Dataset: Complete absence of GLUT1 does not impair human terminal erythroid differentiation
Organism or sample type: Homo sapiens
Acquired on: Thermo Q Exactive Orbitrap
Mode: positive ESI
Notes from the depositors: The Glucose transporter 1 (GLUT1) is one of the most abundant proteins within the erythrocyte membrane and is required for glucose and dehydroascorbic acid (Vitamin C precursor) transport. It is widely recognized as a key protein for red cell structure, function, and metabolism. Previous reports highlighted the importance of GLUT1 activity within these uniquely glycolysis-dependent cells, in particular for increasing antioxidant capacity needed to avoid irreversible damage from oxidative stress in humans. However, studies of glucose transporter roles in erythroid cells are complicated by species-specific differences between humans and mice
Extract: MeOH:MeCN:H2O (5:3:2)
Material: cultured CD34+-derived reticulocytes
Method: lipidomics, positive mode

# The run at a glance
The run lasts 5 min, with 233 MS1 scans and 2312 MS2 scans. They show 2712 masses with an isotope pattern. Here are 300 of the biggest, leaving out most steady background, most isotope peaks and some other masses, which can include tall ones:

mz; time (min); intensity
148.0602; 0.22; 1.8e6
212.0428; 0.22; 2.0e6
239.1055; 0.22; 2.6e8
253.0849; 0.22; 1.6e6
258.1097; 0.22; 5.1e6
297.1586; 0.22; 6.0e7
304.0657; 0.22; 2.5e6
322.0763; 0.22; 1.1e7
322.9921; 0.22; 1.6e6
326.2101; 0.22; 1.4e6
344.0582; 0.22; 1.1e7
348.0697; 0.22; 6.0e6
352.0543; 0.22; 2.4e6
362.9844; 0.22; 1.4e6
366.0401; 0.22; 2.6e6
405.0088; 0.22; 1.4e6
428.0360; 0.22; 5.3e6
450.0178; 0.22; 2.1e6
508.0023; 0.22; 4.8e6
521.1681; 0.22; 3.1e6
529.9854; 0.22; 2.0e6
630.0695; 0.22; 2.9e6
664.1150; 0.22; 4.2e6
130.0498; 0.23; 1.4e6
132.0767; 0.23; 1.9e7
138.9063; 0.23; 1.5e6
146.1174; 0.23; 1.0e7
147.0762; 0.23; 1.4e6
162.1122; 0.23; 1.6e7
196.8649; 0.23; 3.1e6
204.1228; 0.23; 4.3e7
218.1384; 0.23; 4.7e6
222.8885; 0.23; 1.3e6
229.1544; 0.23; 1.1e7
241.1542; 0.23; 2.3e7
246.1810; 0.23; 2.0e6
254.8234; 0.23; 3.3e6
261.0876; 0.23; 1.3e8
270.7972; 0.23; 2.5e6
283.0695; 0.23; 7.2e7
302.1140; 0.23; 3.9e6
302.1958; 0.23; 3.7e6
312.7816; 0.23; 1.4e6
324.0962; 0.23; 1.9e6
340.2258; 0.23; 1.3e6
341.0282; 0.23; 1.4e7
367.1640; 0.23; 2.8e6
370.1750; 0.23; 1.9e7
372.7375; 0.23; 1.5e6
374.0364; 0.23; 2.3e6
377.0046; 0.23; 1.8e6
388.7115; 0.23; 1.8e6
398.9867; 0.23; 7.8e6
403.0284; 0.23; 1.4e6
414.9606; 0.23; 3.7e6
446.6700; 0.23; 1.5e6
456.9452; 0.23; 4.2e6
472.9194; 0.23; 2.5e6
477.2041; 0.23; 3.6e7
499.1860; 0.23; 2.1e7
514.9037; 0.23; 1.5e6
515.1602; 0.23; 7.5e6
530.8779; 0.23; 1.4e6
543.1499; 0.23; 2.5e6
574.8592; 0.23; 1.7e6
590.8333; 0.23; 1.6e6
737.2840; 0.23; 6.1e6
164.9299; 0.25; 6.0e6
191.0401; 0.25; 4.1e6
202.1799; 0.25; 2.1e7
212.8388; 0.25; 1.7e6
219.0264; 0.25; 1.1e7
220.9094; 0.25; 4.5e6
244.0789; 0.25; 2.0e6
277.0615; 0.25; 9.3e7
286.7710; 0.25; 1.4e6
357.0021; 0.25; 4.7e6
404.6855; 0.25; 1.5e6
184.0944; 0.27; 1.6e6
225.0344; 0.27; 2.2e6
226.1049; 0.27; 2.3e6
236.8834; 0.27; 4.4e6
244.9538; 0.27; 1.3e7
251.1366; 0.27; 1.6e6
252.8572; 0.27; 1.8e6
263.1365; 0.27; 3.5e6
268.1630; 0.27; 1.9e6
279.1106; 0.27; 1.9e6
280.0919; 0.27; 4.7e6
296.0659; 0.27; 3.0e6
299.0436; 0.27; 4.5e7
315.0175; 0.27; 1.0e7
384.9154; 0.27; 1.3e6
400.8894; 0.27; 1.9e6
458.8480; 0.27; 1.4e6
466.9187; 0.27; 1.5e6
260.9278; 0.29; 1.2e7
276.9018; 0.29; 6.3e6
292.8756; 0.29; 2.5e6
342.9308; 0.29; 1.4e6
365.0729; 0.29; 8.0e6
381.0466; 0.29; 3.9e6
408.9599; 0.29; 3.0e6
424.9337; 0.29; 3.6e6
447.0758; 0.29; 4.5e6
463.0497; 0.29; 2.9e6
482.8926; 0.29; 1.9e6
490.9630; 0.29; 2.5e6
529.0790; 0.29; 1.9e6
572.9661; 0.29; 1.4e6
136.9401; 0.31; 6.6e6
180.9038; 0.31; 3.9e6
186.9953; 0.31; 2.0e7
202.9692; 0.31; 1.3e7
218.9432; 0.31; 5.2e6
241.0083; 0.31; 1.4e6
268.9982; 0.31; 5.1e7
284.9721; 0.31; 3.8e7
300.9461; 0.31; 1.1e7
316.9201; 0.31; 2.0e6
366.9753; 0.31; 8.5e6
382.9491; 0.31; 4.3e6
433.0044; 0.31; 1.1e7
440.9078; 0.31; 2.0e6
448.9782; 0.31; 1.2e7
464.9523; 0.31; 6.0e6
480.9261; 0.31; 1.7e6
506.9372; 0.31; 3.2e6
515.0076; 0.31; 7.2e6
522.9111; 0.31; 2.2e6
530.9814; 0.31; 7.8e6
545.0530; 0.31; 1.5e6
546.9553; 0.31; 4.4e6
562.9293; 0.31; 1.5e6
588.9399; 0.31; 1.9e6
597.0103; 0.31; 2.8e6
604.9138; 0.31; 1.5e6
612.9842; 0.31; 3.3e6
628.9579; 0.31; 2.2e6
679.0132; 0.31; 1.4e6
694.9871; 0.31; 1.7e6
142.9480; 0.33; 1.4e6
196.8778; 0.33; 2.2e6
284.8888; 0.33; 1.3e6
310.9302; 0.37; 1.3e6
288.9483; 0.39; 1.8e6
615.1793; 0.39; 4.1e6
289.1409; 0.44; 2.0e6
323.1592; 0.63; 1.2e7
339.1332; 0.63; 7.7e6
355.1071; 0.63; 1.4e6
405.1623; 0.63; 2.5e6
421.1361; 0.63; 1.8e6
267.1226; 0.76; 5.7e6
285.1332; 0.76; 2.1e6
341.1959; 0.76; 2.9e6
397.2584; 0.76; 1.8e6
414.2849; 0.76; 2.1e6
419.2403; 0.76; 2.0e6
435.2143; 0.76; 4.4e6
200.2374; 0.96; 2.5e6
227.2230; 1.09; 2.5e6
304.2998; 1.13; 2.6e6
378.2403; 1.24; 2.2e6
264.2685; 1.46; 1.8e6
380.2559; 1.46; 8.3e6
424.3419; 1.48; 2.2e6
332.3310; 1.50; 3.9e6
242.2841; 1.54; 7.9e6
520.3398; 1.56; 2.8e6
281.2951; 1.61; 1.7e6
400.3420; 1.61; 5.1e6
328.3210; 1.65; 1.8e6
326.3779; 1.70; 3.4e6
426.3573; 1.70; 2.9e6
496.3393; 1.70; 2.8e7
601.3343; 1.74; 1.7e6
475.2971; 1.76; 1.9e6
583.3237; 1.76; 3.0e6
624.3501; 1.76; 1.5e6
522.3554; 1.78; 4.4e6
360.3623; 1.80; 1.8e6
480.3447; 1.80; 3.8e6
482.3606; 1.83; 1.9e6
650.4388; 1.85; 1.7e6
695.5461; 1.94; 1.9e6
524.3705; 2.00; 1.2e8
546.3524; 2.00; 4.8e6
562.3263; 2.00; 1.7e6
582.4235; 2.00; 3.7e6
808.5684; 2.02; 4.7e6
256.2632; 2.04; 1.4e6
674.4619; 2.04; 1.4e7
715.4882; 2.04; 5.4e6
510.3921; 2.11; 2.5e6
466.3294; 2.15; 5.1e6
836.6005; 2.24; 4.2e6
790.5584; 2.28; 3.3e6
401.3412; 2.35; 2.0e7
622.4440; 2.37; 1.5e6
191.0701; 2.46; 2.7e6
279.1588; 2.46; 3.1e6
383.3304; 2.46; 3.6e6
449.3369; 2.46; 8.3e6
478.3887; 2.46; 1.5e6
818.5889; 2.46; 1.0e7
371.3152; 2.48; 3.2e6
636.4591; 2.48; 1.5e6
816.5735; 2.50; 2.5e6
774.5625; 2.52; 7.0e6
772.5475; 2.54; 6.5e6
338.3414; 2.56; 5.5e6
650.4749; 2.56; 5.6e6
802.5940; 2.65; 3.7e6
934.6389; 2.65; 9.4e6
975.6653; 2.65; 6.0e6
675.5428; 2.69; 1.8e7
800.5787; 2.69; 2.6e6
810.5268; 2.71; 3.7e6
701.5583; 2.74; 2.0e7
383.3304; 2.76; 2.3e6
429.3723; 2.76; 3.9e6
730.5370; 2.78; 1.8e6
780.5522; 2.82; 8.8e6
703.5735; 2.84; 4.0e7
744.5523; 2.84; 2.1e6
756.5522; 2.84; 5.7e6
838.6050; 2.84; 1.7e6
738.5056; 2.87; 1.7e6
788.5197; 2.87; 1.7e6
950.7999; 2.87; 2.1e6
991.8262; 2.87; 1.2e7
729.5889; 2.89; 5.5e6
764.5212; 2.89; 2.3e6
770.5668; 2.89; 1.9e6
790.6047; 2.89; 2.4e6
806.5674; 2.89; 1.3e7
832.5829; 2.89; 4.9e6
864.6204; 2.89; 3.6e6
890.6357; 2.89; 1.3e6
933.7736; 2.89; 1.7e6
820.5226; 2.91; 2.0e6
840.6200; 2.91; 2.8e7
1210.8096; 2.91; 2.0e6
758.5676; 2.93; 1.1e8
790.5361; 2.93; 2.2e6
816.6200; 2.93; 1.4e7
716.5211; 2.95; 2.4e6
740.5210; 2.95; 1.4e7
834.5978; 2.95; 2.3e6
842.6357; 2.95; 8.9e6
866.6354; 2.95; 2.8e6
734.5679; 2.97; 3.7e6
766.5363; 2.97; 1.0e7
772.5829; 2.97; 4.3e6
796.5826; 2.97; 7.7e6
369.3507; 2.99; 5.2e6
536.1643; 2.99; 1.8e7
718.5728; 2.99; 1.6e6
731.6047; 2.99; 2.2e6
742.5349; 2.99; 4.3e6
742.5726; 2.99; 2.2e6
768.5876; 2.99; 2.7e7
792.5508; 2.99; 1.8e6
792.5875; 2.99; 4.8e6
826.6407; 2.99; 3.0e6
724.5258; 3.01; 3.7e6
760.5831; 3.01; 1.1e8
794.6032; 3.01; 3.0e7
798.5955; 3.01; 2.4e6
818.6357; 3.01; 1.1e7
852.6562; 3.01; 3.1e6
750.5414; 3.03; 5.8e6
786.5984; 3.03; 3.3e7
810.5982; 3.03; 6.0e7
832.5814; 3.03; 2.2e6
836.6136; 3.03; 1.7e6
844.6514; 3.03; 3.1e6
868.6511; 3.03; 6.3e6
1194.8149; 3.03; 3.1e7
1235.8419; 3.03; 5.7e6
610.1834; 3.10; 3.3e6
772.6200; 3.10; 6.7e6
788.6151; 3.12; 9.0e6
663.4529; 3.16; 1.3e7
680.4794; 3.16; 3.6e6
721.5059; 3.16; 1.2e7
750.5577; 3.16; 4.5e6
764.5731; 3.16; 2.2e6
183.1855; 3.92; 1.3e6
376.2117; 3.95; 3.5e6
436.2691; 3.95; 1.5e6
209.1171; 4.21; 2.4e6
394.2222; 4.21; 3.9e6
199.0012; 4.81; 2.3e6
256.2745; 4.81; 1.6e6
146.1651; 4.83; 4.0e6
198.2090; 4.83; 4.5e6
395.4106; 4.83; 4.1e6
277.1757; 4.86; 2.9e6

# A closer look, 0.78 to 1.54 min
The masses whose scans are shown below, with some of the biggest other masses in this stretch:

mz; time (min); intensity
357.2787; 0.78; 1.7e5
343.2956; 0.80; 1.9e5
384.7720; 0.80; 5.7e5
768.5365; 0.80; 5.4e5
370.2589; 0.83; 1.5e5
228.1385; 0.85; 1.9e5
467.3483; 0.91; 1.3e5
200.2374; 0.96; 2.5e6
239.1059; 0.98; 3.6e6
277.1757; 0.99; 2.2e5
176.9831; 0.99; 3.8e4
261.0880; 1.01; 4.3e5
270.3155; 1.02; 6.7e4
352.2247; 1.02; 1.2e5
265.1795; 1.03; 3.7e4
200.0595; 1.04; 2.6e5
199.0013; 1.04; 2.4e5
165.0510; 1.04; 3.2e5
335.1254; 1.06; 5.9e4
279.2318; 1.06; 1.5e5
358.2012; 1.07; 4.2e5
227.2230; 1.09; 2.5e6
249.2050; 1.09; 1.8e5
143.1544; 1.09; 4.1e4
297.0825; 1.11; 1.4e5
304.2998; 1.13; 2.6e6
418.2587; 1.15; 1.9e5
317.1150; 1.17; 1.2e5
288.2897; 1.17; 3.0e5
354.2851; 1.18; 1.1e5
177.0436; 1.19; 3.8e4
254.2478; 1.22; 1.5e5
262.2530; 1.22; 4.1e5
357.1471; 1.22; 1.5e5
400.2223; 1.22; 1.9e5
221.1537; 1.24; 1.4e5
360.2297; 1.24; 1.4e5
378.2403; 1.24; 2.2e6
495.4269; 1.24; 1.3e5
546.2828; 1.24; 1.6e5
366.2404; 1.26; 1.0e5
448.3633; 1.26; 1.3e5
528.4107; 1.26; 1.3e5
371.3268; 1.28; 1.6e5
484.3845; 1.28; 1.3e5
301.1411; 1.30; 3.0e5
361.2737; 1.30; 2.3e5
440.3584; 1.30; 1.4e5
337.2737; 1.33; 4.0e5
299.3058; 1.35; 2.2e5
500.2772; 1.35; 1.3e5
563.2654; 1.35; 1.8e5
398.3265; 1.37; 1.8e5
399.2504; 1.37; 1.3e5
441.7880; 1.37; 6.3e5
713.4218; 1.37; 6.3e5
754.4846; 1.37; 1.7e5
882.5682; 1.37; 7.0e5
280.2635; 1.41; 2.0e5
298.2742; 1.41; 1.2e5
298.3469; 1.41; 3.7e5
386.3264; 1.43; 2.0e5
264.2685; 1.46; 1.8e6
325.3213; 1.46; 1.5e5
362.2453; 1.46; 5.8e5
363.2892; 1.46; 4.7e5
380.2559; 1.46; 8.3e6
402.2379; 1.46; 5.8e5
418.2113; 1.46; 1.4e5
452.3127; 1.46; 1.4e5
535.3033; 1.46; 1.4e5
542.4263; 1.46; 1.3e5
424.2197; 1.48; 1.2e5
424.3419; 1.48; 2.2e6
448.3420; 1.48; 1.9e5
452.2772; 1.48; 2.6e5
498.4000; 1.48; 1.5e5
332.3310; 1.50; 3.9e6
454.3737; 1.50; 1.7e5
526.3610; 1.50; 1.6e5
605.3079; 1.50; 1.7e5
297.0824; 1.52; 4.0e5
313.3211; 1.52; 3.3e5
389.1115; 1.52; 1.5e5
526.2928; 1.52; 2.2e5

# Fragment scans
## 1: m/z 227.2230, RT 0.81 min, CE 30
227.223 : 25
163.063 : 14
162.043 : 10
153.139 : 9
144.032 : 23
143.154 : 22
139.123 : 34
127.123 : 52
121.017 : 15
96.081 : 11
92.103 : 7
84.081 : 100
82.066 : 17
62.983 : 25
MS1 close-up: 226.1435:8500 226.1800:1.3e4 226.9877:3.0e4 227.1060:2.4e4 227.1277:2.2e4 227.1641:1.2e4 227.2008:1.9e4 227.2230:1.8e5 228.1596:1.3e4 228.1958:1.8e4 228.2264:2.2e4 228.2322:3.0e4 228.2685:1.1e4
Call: Likely formula C12H26N4 ([M+H]+, ion C12H27N4+). (p = 0.95).
Structure candidates for C12H26N4 [M+H]+, most likely first: 0.28 1,5,9,13-tetrazacyclohexadec-13-ene, C1=NCCCNCCCNCCCNCC1; 0.06 2-[4-(1,3-diazinan-2-yl)butyl]-1,3-diazinane, C1CNC(CCCCC2NCCCN2)NC1; 0.05 1,4,8,11-tetrazabicyclo[6.6.2]hexadecane, C1CNCCN2CCCNCCN(C1)CC2; 0.03 1-[4-(1,3-diazinan-2-yl)butyl]-1,3-diazinane, C1CNC(CCCCN2CCCNC2)NC1; 0.58 none of these
Assigned peaks: m/z 82.066 C5H8N+; m/z 84.081 C5H10N+; m/z 96.081 C6H10N+; m/z 127.123 C7H15N2+; m/z 139.123 C8H15N2+; m/z 143.154 C8H19N2+; m/z 153.139 C9H17N2+; m/z 227.223 C12H27N4+ precursor

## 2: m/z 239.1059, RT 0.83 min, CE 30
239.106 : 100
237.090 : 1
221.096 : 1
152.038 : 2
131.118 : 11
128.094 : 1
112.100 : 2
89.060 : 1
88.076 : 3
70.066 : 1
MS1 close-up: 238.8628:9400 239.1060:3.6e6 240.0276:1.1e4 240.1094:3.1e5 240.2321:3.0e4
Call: [M+H]+ of C8H18N2O4S. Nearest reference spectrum 4-(2-Hydroxyethyl)-1-piperazineethanesulfonic acid, O=S(=O)([O-])CCN1CC[NH+](CCO)CC1; the fit is partial, so an isomer is as likely. Class: Organoheterocyclic compounds / Diazinanes.
Assigned peaks: m/z 70.066 C4H8N+; m/z 88.076 C4H10NO+; m/z 131.118 C6H15N2O+; m/z 152.038 C4H10NO3S+; m/z 221.096 C8H17N2O3S+; m/z 239.106 C8H19N2O4S+ precursor

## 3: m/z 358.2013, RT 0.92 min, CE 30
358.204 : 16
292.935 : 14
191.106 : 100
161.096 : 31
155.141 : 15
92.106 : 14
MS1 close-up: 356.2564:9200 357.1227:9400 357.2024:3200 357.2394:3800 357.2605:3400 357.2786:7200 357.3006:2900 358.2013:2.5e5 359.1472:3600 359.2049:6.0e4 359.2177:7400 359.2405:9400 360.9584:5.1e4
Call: The ion is C21H28NO4+. (p = 1.00). Likely class: Benzene and substituted derivatives.
Assigned peaks: m/z 161.096 C11H13O+; m/z 191.106 C12H15O2+; m/z 358.204 C21H28NO4+ precursor

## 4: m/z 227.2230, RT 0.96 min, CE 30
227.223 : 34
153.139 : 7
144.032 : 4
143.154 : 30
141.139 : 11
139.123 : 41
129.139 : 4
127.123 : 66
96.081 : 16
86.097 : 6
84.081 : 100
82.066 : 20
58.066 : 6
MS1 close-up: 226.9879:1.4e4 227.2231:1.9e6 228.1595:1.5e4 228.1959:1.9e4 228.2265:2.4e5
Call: Likely formula C12H26N4 ([M+H]+, ion C12H27N4+). (p = 0.99).
Structure candidates for C12H26N4 [M+H]+, most likely first: 0.28 1,5,9,13-tetrazacyclohexadec-13-ene, C1=NCCCNCCCNCCCNCC1; 0.06 2-[4-(1,3-diazinan-2-yl)butyl]-1,3-diazinane, C1CNC(CCCCC2NCCCN2)NC1; 0.05 1,4,8,11-tetrazabicyclo[6.6.2]hexadecane, C1CNCCN2CCCNCCN(C1)CC2; 0.03 1-[4-(1,3-diazinan-2-yl)butyl]-1,3-diazinane, C1CNC(CCCCN2CCCNC2)NC1; 0.58 none of these
Assigned peaks: m/z 58.066 C3H8N+; m/z 82.066 C5H8N+; m/z 84.081 C5H10N+; m/z 86.097 C5H12N+; m/z 96.081 C6H10N+; m/z 127.123 C7H15N2+; m/z 139.123 C8H15N2+; m/z 141.139 C8H17N2+; m/z 143.154 C8H19N2+; m/z 153.139 C9H17N2+; m/z 227.223 C12H27N4+ precursor

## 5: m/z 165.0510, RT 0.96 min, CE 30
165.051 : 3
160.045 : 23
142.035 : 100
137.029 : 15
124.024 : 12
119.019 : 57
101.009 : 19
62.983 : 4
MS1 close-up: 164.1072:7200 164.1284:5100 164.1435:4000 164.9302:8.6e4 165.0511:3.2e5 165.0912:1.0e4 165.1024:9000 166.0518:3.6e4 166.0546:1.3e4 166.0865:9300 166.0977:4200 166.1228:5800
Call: Likely magnesium adduct ion: MgC6H9N2O2+. (p = 0.94)

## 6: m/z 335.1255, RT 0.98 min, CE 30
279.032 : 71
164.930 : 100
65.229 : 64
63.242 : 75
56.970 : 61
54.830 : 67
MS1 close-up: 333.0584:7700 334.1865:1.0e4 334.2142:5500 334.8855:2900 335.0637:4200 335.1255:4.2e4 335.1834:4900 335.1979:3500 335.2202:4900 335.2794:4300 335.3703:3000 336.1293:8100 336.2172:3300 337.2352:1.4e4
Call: The ion is C19H20NaO4+. This ion alone may not settle the call. Some main peaks are unassigned, so the spectrum may be mixed.

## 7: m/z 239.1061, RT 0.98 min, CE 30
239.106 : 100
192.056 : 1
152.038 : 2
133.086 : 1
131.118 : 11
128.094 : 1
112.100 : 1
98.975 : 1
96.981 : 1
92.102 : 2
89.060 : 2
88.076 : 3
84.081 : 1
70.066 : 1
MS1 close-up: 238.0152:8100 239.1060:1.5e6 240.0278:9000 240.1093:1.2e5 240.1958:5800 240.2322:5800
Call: Level 3: C8H18N2O4S | [M+H]+ | 4-(2-Hydroxyethyl)-1-piperazineethanesulfonic acid or isomer | O=S(=O)([O-])CCN1CC[NH+](CCO)CC1.
Assigned peaks: m/z 70.066 C4H8N+; m/z 84.081 C5H10N+; m/z 88.076 C4H10NO+; m/z 131.118 C6H15N2O+; m/z 152.038 C4H10NO3S+; m/z 239.106 C8H19N2O4S+ precursor

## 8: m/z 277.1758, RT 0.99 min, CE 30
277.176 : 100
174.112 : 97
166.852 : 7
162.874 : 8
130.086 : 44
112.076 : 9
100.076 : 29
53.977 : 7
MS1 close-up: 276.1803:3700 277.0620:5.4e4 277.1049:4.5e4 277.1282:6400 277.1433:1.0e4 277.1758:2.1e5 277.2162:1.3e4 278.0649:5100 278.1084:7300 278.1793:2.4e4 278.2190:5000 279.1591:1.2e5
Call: Ion formula probably C12H25N2O5+. (p = 0.81).
Assigned peaks: m/z 100.076 C5H10NO+; m/z 112.076 C6H10NO+; m/z 130.086 C6H12NO2+; m/z 174.112 C8H16NO3+; m/z 277.176 C12H25N2O5+ precursor

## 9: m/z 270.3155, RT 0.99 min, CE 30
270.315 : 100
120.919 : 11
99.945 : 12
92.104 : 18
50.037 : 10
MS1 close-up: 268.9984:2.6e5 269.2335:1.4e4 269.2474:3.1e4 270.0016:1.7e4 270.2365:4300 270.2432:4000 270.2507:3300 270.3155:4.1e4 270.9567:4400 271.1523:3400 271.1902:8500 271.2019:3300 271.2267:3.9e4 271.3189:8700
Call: Ion formula probably C18H40N+.

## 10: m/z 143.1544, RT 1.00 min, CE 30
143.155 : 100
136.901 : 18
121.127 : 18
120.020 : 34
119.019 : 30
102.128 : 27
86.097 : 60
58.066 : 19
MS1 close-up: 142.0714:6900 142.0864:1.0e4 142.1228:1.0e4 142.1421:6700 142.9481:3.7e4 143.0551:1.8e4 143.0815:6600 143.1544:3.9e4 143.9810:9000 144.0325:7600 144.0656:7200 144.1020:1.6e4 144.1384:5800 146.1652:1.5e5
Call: Ion formula probably C8H19N2+. (p = 0.78) The spectrum may be mixed.
Assigned peaks: m/z 58.066 C3H8N+; m/z 86.097 C5H12N+; m/z 102.128 C6H16N+; m/z 143.155 C8H19N2+ precursor

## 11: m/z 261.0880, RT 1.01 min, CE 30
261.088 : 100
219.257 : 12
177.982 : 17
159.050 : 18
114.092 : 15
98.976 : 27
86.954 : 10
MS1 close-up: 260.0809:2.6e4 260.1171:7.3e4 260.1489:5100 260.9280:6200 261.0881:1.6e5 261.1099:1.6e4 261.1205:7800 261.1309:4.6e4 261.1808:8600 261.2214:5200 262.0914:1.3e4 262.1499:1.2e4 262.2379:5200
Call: 4-(2-Hydroxyethyl)-1-piperazineethanesulfonic acid, O=S(=O)(O)CCN1CCN(CCO)CC1; C8H18N2O4S, [M+Na]+. No standard was run. (p = 0.91). Likely class: Diazinanes. This ion alone may not settle the call.
Assigned peaks: m/z 98.976 H3O4S+; m/z 114.092 C6H12NO+; m/z 261.088 C8H18N2NaO4S+ precursor

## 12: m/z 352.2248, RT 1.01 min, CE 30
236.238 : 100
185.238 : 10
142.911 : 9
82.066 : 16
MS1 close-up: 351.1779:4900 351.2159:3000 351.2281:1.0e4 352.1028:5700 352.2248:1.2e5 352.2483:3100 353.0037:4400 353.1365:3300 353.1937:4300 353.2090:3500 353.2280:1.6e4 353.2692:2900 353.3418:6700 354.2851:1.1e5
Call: Ion formula probably C16H35NO5P+. Some main peaks are unassigned, so the spectrum may be mixed.

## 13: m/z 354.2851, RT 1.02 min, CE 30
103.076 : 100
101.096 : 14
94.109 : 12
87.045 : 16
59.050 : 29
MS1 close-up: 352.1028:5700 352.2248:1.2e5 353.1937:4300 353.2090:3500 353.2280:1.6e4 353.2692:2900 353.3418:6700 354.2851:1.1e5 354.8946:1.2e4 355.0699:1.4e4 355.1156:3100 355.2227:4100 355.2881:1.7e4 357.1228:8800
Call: Likely formula C17H36O6 ([M+NH4]+, ion C17H40NO6+). (p = 0.93).
Structure candidates for C17H36O6 [M+NH4]+, most likely first: 0.27 CCCCOCCOCCOCOCCOCCOCCCC; 0.73 none of these
Assigned peaks: m/z 59.050 C3H7O+; m/z 87.045 C4H7O2+; m/z 101.096 C6H13O+; m/z 103.076 C5H11O2+

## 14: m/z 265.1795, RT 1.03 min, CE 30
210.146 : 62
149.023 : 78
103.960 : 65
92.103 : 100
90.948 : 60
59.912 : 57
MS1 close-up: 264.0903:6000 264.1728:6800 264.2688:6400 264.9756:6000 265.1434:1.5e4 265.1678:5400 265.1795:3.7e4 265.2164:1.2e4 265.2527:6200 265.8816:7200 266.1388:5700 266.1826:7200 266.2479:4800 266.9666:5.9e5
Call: Ion formula probably C12H26KN4+. This ion alone may not settle the call. Some main peaks are unassigned, so the spectrum may be mixed. The spectrum may be mixed.

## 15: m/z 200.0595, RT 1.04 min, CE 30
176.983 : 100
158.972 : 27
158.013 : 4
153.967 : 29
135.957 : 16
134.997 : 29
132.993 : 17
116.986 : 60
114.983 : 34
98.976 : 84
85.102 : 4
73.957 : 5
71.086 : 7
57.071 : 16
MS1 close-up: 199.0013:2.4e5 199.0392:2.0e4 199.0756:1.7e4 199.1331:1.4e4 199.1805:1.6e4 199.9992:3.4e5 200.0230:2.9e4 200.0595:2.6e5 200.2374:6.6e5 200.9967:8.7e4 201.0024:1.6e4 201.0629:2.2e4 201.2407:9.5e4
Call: Likely calcium adduct ion: CaC8H13N2Na+. (p = 0.72) The spectrum may be mixed.

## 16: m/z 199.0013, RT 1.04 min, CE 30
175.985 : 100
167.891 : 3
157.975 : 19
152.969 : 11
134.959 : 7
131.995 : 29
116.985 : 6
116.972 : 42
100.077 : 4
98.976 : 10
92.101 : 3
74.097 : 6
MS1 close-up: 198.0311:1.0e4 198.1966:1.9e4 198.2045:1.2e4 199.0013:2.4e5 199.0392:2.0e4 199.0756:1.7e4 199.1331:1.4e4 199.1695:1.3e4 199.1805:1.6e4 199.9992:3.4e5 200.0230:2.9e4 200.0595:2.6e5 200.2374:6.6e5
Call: Likely inorganic or metal-containing ion. (p = 0.80)

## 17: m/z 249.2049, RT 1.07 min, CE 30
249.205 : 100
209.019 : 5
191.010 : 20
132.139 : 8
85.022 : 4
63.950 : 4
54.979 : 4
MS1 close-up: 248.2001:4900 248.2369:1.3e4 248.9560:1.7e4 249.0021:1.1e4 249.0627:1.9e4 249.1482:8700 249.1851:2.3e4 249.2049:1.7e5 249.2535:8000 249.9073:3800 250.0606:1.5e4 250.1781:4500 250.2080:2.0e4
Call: This mass peaks at the same time as that of scan 1, and together they fit one molecule, C12H26N4, as [M+H]+ there and [M+Na]+ here. So this ion is probably C12H26N4Na+.

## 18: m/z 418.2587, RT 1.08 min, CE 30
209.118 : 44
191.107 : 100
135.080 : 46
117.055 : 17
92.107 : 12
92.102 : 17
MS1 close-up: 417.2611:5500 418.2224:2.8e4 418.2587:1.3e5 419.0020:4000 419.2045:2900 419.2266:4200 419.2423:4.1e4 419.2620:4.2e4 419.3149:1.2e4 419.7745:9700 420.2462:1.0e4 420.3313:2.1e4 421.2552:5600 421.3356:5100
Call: Likely formula C24H32O5 ([M+NH4]+, ion C24H36NO5+). (p = 0.98). Likely class: Benzene and substituted derivatives.
Structure candidates for C24H32O5 [M+NH4]+, most likely first: 0.27 CCCOCC(O)COc1ccc(C(C)(C)c2ccc(OCC3CO3)cc2)cc1; 0.16 CC(C)OCC(O)COc1ccc(C(C)(C)c2ccc(OCC3CO3)cc2)cc1 (in silico); 0.57 none of these
Assigned peaks: m/z 117.055 C5H9O3+; m/z 135.080 C9H11O+; m/z 191.107 C12H15O2+; m/z 209.118 C12H17O3+

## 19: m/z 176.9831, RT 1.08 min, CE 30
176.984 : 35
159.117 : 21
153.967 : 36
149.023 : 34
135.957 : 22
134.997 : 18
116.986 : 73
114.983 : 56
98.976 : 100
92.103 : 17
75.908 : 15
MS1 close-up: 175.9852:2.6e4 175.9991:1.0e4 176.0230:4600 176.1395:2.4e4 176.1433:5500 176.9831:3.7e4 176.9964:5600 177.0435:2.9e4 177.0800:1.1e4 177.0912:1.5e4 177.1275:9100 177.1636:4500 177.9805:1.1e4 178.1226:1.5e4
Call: Likely inorganic or metal-containing ion. (p = 0.80) The spectrum may be mixed.

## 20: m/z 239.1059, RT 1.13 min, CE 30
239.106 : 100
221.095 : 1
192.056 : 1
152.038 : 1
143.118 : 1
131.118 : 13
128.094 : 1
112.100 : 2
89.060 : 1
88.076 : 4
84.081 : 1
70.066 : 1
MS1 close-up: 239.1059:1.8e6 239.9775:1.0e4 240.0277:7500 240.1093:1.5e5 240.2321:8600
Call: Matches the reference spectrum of 4-(2-Hydroxyethyl)-1-piperazineethanesulfonic acid. Formula C8H18N2O4S, ion [M+H]+, structure [O-]S(=O)(=O)CCN1CC[NH+](CCO)CC1. Class: Organoheterocyclic compounds > Diazinanes.
Assigned peaks: m/z 70.066 C4H8N+; m/z 84.081 C5H10N+; m/z 88.076 C4H10NO+; m/z 131.118 C6H15N2O+; m/z 143.118 C7H15N2O+; m/z 152.038 C4H10NO3S+; m/z 239.106 C8H19N2O4S+ precursor

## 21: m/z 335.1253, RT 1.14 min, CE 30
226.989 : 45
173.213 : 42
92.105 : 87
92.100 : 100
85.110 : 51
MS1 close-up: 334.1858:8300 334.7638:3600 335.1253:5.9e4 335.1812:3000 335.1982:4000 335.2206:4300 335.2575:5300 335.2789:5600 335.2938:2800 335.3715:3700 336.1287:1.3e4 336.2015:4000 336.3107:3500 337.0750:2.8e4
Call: The ion is C19H20NaO4+. This ion alone may not settle the call. Some main peaks are unassigned, so the spectrum may be mixed.

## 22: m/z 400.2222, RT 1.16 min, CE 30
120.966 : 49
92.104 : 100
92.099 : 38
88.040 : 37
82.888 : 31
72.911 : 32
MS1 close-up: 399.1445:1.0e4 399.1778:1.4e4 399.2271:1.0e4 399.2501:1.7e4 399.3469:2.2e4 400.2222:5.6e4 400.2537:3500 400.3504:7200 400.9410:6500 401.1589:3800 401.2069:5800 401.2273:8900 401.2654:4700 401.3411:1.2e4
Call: The ion is C18H36NNaO5P+. This ion alone may not settle the call. Some main peaks are unassigned, so the spectrum may be mixed.

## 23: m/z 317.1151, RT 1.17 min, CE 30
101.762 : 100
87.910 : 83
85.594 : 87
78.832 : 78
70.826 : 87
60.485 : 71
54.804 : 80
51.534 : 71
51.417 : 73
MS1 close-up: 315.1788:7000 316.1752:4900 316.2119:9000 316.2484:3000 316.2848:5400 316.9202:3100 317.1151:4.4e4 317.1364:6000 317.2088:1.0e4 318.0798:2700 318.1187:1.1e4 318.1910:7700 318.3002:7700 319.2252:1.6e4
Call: The ion is C16H22KO4+. This ion alone may not settle the call. Some main peaks are unassigned, so the spectrum may be mixed.

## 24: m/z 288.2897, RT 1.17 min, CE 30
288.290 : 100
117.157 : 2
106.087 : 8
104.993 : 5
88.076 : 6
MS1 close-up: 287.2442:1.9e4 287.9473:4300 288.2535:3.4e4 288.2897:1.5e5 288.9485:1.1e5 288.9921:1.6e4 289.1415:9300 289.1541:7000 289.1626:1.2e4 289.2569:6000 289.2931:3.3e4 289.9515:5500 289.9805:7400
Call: The ion is C17H38NO2+. (p = 1.00)

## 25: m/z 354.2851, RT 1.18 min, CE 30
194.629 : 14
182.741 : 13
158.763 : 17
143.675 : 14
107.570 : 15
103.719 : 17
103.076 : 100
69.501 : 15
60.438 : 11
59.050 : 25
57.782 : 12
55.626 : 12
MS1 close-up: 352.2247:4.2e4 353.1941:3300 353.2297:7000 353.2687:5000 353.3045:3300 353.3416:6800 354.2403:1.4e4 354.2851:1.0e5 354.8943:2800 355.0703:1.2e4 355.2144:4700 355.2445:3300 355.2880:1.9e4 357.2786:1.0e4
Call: Ion formula probably C17H40NO6+. A better scan would help confirm this. Some main peaks are unassigned, so the spectrum may be mixed.

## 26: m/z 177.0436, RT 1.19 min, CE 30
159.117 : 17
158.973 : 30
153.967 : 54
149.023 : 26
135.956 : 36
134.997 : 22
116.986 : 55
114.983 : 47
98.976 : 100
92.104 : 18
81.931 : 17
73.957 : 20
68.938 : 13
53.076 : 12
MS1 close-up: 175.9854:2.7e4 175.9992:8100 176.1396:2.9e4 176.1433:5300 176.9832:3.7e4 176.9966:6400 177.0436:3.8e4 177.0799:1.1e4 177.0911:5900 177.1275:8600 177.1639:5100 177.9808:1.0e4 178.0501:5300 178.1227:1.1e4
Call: Likely calcium adduct ion: CaC6H12NONa+. (p = 0.78) The spectrum may be mixed.

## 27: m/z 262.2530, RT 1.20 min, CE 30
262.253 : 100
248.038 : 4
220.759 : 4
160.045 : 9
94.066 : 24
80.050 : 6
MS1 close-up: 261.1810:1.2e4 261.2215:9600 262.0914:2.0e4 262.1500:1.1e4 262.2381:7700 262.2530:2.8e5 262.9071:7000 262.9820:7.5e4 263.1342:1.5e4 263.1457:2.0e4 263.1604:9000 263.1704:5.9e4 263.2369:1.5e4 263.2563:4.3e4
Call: The ion is C18H32N+. (p = 0.94).
Structure candidates, most likely first: 0.14 N-dodecylaniline, CCCCCCCCCCCCNc1ccccc1 as [M+H]+; 0.04 1-dodecyl-2-methylpyridin-1-ium, CCCCCCCCCCCC[n+]1ccccc1C as [M]+; 0.04 1-dodecyl-4-methylpyridin-1-ium, CCCCCCCCCCCC[n+]1ccc(C)cc1 as [M]+; 0.78 none of these
Assigned peaks: m/z 80.050 C5H6N+; m/z 94.066 C6H8N+; m/z 262.253 C18H32N+ precursor

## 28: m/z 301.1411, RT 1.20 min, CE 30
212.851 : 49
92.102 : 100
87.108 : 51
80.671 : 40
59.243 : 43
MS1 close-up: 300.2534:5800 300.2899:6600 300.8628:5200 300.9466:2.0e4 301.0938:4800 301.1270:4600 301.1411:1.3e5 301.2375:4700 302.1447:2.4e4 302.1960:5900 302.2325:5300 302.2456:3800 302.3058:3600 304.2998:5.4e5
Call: Ion formula probably C16H22NaO4+. Some main peaks are unassigned, so the spectrum may be mixed.

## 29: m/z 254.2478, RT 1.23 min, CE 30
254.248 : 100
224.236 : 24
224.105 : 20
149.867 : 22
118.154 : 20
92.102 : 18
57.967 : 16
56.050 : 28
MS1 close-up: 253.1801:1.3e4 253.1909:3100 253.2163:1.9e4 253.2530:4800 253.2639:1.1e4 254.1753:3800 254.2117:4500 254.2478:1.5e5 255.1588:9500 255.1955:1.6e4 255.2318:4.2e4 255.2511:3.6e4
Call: Ion formula probably C16H32NO+.

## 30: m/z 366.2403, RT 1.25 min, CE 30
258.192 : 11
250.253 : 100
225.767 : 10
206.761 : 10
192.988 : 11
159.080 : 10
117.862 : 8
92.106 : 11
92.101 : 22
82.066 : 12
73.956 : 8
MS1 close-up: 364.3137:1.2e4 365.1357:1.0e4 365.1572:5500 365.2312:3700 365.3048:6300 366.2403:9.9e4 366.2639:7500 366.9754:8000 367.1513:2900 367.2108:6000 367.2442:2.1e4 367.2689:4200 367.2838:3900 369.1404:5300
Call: Ion formula probably C17H37NO5P+. Some main peaks are unassigned, so the spectrum may be mixed.

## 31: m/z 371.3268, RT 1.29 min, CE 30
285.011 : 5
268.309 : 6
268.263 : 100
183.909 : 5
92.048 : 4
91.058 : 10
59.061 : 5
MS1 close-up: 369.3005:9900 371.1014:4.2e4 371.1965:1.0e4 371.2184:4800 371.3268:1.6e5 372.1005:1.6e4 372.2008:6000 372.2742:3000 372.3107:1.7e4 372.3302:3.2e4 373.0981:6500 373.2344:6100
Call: The ion is C21H43N2O3+. (p = 1.00).
Assigned peaks: m/z 59.061 C2H7N2+; m/z 268.263 C17H34NO+

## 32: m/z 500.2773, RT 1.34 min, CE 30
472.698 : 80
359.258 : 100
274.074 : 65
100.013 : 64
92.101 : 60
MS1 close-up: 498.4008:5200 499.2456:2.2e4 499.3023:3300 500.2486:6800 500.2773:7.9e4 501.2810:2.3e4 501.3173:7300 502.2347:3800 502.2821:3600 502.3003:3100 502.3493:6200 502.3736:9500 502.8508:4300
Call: [M+H]+ of LPE 20:5, C25H42NO7P (rule-based lipid annotation).
Assigned peaks: m/z 359.258 C23H35O3+

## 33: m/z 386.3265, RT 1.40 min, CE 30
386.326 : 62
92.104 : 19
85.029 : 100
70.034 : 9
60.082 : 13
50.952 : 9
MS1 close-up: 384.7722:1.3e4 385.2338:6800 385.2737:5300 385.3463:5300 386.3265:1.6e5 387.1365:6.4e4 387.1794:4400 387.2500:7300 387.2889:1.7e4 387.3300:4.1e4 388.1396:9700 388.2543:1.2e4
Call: The ion is C22H44NO4+. (p = 0.98). Likely class: Fatty Acyls.
Assigned peaks: m/z 60.082 C3H10N+; m/z 85.029 C4H5O2+; m/z 386.326 C22H44NO4+ precursor

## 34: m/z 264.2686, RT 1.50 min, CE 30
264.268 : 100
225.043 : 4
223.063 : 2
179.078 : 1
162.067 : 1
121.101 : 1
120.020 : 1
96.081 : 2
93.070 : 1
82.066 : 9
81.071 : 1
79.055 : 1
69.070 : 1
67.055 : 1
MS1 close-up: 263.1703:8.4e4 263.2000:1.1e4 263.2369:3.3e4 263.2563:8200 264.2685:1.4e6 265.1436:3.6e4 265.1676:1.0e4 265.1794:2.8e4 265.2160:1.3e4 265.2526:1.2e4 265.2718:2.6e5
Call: Ion formula probably C18H34N+. (p = 0.87).
Structure candidates for C18H33N [M+H]+, most likely first: 0.13 5-[(E)-dec-2-enyl]-1,2,3,5,6,7,8,8a-octahydroindolizine, CCCCCCCC=CCC1CCCC2CCCN12; 0.03 2-[(3E,5E)-dodeca-3,5-dienyl]-1-ethylpyrrolidine, CCCCCCC=CC=CCCC1CCCN1CC; 0.03 5-methyl-4-[(Z)-tridec-5-enyl]-3,4-dihydro-2H-pyrrole, CCCCCCCC=CCCCCC1CCN=C1C; 0.81 none of these
Assigned peaks: m/z 67.055 C5H7+; m/z 69.070 C5H9+; m/z 79.055 C6H7+; m/z 81.071 C6H9+; m/z 82.066 C5H8N+; m/z 93.070 C7H9+; m/z 96.081 C6H10N+; m/z 121.101 C9H13+; m/z 264.268 C18H34N+ precursor

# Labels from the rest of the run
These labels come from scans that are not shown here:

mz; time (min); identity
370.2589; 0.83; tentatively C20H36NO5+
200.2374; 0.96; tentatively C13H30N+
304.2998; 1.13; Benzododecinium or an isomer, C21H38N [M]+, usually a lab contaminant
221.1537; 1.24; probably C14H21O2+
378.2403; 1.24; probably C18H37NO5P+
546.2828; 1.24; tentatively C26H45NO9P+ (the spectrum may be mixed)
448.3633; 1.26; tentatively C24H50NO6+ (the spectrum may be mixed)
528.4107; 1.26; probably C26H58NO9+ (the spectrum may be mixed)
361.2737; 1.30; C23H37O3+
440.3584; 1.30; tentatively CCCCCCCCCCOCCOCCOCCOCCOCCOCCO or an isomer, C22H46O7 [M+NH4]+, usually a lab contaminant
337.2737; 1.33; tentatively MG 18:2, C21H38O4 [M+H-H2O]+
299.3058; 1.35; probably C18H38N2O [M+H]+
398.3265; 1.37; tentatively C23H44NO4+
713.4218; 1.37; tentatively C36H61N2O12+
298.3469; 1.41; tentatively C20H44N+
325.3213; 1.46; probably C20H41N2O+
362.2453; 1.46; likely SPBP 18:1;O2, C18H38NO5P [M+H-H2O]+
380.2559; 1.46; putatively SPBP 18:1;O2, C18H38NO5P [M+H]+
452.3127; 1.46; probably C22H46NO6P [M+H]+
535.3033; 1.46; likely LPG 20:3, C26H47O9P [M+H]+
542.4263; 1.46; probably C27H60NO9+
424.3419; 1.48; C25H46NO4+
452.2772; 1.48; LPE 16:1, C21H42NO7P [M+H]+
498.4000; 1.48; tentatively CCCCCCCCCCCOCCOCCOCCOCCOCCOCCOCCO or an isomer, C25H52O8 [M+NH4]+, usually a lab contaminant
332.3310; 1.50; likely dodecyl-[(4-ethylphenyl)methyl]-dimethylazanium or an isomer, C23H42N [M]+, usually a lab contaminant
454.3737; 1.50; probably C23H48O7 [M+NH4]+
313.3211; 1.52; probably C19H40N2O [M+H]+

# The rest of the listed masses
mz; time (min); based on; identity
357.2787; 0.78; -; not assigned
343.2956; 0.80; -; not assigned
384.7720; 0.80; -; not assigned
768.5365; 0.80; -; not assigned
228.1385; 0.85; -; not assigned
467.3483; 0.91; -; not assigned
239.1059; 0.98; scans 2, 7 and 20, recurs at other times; putatively 4-(2-Hydroxyethyl)-1-piperazineethanesulfonic acid, C8H18N2O4S [M+H]+, usually a lab contaminant (perhaps background, or a peak's tail)
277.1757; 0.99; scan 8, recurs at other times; tentatively C12H25N2O5+ (perhaps background, or a peak's tail)
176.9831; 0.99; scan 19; probably an inorganic or metal-containing ion
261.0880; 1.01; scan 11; likely 4-(2-Hydroxyethyl)-1-piperazineethanesulfonic acid, C8H18N2O4S [M+Na]+, usually a lab contaminant
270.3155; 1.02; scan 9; tentatively C18H40N+
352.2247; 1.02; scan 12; tentatively C16H35NO5P+ (the spectrum may be mixed)
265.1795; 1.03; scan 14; tentatively C12H26KN4+ (the spectrum may be mixed)
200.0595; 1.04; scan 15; probably a calcium adduct ion
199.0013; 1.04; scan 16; probably an inorganic or metal-containing ion
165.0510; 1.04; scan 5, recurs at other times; probably a magnesium adduct ion (perhaps background, or a peak's tail)
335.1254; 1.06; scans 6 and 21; probably C19H20NaO4+ (the spectrum may be mixed)
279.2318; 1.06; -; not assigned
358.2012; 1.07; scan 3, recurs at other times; C21H28NO4+ (perhaps background, or a peak's tail)
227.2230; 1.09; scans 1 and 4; probably C12H26N4 [M+H]+
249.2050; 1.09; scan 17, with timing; probably [M+Na]+ of the molecule that gives 227.2230 (C12H26N4)
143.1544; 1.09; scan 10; tentatively C8H19N2+ (the spectrum may be mixed)
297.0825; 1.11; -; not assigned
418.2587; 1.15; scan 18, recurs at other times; probably C24H32O5 [M+NH4]+ (perhaps background, or a peak's tail)
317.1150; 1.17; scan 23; probably C16H22KO4+ (the spectrum may be mixed)
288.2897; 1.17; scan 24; C17H38NO2+
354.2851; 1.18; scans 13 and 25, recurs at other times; probably C17H36O6 [M+NH4]+ (perhaps background, or a peak's tail)
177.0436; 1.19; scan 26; probably a calcium adduct ion
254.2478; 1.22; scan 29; tentatively C16H32NO+
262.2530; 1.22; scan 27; C18H32N+
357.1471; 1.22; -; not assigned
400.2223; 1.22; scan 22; probably C18H36NNaO5P+ (the spectrum may be mixed)
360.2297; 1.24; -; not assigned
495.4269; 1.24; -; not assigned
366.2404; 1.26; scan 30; tentatively C17H37NO5P+ (the spectrum may be mixed)
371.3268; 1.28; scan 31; C21H43N2O3+
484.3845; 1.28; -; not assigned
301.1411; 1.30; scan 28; tentatively C16H22NaO4+ (the spectrum may be mixed)
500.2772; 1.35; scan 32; LPE 20:5, C25H42NO7P [M+H]+
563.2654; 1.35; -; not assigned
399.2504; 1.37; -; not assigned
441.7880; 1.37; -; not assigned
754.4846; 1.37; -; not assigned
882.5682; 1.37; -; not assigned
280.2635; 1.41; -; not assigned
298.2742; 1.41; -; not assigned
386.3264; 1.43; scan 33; C22H44NO4+
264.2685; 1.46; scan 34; tentatively C18H34N+
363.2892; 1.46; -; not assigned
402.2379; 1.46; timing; probably [M+Na]+ of the molecule that gives 380.2559 (putatively SPBP 18:1;O2)
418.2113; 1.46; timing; probably [M+K]+ of the molecule that gives 380.2559 (putatively SPBP 18:1;O2)
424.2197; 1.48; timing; probably [M+2Na-H]+ of the molecule that gives 380.2559 (putatively SPBP 18:1;O2)
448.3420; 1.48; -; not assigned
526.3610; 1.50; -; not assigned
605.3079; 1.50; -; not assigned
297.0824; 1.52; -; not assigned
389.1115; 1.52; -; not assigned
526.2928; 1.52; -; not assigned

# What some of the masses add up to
- At 1.09 min, 2 masses probably come from one molecule, C12H26N4: 227.2230 [M+H]+ and 249.2050 [M+Na]+.
- At 1.46 min, 4 masses probably come from one molecule, putatively SPBP 18:1;O2 (C18H38NO5P): 380.2559 [M+H]+, 402.2379 [M+Na]+, 418.2113 [M+K]+ and 424.2197 [M+2Na-H]+.